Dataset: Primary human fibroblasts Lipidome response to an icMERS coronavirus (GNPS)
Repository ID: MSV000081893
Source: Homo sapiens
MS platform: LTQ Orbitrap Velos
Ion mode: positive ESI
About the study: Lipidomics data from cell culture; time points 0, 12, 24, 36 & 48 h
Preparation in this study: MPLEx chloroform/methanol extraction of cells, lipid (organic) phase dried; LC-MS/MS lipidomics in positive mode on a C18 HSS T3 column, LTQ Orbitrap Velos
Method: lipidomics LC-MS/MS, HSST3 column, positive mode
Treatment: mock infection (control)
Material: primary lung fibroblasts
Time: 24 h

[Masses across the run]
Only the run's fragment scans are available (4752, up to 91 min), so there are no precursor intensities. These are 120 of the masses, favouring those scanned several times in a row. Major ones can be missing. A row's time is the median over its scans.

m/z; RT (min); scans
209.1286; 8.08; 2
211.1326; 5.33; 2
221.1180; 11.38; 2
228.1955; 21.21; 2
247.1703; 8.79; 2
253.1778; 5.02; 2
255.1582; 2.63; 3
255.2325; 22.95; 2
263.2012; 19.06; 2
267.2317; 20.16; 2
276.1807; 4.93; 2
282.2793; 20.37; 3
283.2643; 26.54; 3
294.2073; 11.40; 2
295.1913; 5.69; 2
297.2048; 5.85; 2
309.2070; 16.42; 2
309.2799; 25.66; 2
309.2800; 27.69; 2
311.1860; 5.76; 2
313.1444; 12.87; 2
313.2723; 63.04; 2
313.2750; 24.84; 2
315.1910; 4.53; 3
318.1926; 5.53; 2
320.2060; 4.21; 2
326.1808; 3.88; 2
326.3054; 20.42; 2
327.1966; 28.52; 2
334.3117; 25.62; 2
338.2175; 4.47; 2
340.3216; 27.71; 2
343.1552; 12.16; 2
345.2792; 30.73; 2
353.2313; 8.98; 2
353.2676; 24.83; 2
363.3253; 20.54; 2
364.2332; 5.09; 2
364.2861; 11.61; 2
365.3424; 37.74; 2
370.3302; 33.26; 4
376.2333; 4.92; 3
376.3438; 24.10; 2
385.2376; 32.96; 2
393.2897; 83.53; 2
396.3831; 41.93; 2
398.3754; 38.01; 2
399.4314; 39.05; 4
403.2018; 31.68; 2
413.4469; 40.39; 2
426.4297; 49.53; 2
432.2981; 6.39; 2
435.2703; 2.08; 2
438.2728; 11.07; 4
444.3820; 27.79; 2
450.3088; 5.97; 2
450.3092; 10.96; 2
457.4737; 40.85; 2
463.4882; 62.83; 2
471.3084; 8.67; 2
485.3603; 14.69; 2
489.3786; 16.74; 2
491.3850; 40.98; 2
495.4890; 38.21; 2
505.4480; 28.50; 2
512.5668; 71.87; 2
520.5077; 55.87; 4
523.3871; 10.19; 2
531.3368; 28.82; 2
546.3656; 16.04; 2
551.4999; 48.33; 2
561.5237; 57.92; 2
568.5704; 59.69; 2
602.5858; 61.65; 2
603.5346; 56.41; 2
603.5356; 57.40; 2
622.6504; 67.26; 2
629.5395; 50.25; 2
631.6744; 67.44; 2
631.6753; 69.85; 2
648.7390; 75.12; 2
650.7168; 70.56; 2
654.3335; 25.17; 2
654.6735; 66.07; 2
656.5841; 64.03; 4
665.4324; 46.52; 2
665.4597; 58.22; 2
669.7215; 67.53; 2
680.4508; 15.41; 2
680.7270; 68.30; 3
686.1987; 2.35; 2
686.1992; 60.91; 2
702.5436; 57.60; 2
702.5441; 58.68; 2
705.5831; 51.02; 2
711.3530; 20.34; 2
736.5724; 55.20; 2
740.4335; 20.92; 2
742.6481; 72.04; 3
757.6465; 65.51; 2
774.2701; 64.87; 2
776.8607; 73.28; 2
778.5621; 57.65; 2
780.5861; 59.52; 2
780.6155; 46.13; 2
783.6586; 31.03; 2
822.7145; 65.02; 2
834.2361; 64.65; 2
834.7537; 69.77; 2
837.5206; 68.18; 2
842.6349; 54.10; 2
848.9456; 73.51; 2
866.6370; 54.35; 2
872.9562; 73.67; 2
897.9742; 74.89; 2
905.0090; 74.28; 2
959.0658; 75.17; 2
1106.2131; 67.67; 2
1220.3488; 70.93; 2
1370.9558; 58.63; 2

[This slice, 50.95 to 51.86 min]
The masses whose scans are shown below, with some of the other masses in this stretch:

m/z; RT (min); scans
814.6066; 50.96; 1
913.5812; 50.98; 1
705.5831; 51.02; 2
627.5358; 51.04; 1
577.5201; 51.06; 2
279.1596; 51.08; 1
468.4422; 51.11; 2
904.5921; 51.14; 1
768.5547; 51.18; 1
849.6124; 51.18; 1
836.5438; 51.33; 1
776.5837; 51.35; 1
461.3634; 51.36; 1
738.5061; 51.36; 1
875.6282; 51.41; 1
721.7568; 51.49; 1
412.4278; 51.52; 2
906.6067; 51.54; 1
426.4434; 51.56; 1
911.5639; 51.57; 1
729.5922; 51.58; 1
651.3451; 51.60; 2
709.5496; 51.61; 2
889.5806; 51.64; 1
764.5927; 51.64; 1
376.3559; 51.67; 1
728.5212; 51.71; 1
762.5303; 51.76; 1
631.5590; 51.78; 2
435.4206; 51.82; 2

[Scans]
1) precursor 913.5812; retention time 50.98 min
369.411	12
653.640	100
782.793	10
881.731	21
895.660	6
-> Composition C49H86O13P+; not identified further. A better scan would help confirm this. Much of the strong signal is not assigned to this ion.

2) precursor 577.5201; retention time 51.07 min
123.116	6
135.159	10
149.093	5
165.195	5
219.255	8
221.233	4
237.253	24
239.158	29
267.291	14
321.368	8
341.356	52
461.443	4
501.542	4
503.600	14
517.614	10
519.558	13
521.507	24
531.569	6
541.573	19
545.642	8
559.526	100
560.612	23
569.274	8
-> Composition C37H69O4+; not identified further. A better scan would help confirm this.

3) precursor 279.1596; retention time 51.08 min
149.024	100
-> [M+H]+ of C16H22O4; a weak lead is Dibutyl phthalate, CCCCOC(=O)c1ccccc1C(=O)OCCCC or something close to it. Class: Benzene and substituted derivatives.
Peak formulas, by exact mass:
- 149.024 C8H5O3+

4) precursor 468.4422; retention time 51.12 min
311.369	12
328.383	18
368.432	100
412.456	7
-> Composition C29H58NO3+; not identified further. A better scan would help confirm this. Much of the strong signal is not assigned to this ion.

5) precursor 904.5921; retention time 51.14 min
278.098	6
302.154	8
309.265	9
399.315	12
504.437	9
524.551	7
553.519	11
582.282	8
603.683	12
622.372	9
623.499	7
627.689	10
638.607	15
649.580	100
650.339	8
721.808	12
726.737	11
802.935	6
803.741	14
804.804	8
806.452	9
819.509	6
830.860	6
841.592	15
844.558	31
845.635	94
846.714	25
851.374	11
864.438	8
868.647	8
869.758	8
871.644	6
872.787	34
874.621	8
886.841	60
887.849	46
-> A weak lead: PI 38:4, C47H83O13P, [M+NH4]+. Much of the strong signal is not assigned to this ion.

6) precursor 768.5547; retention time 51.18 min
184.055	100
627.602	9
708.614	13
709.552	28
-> Tentative composition C43H79NO8P+. Much of the strong signal is not assigned to this ion.

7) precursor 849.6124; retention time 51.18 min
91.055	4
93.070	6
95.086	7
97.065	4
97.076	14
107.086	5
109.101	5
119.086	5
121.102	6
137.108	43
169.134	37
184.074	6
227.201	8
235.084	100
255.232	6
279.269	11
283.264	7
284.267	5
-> By mass alone: 137.108 C8H13N2+, 121.102 C9H13+, 119.086 C9H11+, 97.076 C5H9N2+, 95.086 C7H11+, 93.070 C7H9+. No formula scored well. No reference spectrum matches.

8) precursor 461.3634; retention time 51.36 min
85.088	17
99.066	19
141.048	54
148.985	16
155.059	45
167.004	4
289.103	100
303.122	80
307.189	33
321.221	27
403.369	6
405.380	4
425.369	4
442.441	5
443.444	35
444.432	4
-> Tentative composition C29H49O4+. A better scan would help confirm this. Much of the strong signal is not assigned to this ion.

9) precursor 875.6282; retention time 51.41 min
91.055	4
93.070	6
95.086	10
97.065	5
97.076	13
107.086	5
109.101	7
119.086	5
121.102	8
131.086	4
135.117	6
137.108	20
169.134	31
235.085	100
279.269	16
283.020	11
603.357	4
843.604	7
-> By mass alone: 137.108 C8H13N2+, 135.117 C10H15+, 121.102 C9H13+, 109.101 C8H13+, 107.086 C8H11+, 97.076 C5H9N2+, 95.086 C7H11+, 93.070 C7H9+. No formula scored well. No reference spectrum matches.

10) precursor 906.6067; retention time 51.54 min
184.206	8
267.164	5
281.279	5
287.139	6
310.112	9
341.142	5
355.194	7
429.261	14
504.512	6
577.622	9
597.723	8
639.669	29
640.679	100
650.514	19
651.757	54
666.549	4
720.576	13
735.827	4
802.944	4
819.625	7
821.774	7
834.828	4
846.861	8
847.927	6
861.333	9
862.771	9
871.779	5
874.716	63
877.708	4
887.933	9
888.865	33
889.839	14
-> Tentative composition C47H89NO13P+. This ion alone may not settle the call.

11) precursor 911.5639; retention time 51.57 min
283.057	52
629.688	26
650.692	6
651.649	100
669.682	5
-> C49H84O13P+; most likely C49H83O13P as [M+H]+. No structure assigned. Class: Glycerophospholipids. A better scan would help confirm this.
Peak formulas, by exact mass:
- 283.057 C9H16O8P+

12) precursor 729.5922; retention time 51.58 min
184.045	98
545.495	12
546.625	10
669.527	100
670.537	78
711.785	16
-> Formula candidates: C41H82N2O6P+ 0.12. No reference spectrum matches.

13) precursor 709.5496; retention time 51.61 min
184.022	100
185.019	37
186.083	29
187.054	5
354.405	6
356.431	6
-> Tentative composition C37H78N2O8P+.

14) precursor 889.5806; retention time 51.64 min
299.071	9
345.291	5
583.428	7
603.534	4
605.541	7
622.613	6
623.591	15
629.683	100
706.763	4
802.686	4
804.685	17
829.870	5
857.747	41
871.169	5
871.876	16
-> Tentative composition C47H86O13P+. A better scan would help confirm this. Much of the strong signal is not assigned to this ion.

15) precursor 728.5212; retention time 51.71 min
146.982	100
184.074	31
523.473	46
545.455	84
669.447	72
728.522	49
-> C38H76NNaO8P+; most likely C38H76NO8P as [M+Na]+. No structure assigned. Class: Glycerophospholipids.
Peak formulas, by exact mass:
- 728.522 C38H76NNaO8P+ precursor
- 669.447 C35H67NaO8P+
- 146.982 C2H5NaO4P+

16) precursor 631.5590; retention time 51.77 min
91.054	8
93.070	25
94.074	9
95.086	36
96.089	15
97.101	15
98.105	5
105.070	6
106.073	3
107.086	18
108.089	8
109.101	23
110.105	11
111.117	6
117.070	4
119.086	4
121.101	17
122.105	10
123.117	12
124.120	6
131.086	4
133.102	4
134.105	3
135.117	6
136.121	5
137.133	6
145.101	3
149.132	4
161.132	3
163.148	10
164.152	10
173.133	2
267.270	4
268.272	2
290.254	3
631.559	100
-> By mass alone: 173.133 C13H17+, 163.148 C12H19+, 137.133 C10H17+, 135.117 C10H15+, 133.102 C10H13+, 131.086 C10H11+, 123.117 C9H15+, 121.101 C9H13+, 119.086 C9H11+, 117.070 C9H9+, 111.117 C8H15+, 109.101 C8H13+, 107.086 C8H11+, 105.070 C8H9+, 97.101 C7H13+, 95.086 C7H11+, 93.070 C7H9+, 91.054 C7H7+. No formula scored well. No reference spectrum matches.

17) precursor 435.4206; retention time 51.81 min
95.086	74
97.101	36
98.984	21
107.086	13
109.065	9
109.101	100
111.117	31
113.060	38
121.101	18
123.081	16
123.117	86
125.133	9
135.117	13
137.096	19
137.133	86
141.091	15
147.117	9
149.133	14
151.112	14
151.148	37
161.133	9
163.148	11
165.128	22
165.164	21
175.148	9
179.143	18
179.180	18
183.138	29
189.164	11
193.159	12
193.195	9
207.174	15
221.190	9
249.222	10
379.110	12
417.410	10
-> C29H55O2+; most likely C29H54O2 as [M+H]+. No structure assigned.
Peak formulas, by exact mass:
- 417.410 C29H53O+
- 249.222 C17H29O+
- 221.190 C15H25O+
- 207.174 C14H23O+
- 193.195 C14H25+
- 193.159 C13H21O+
- 189.164 C14H21+
- 183.138 C11H19O2+
- 179.180 C13H23+
- 179.143 C12H19O+
- 175.148 C13H19+
- 165.164 C12H21+
- 165.128 C11H17O+
- 163.148 C12H19+
- 161.133 C12H17+
- 151.148 C11H19+
- 151.112 C10H15O+
- 149.133 C11H17+
- 147.117 C11H15+
- 141.091 C8H13O2+
- 137.133 C10H17+
- 137.096 C9H13O+
- 135.117 C10H15+
- 125.133 C9H17+
- 123.117 C9H15+
- 123.081 C8H11O+
- 121.101 C9H13+
- 113.060 C6H9O2+
- 111.117 C8H15+
- 109.101 C8H13+
- 109.065 C7H9O+
- 107.086 C8H11+
- 97.101 C7H13+
- 95.086 C7H11+

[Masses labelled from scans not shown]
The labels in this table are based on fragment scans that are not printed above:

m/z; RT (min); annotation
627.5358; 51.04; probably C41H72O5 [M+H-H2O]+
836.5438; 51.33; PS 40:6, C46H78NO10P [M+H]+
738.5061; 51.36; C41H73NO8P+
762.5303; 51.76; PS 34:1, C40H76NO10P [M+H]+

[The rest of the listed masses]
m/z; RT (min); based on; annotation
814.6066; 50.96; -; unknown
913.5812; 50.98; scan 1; probably C49H86O13P+ (the spectrum may be mixed)
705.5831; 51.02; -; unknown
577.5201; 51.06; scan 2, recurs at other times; probably C37H69O4+ (perhaps background, or a peak's tail)
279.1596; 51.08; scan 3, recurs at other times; tentatively Dibutyl phthalate or an isomer, C16H22O4 [M+H]+, usually a lab contaminant (perhaps background, or a peak's tail)
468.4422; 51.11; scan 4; probably C29H58NO3+ (the spectrum may be mixed)
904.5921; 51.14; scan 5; tentatively PI 38:4, C47H83O13P [M+NH4]+ (the spectrum may be mixed)
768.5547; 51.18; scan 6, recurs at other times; tentatively C43H79NO8P+ (the spectrum may be mixed) (perhaps background, or a peak's tail)
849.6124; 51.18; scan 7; unknown
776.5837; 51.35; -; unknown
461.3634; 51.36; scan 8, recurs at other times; tentatively C29H49O4+ (the spectrum may be mixed) (perhaps background, or a peak's tail)
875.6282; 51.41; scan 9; unknown
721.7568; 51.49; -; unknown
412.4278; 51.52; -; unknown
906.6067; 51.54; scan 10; tentatively C47H89NO13P+
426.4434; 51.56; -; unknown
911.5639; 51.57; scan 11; probably C49H83O13P [M+H]+
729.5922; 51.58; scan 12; unknown
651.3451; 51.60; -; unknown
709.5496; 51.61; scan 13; tentatively C37H78N2O8P+
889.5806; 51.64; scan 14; tentatively C47H86O13P+ (the spectrum may be mixed)
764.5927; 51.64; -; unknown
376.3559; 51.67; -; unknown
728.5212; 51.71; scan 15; probably C38H76NO8P [M+Na]+
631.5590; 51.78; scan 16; unknown
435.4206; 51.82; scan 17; probably C29H54O2 [M+H]+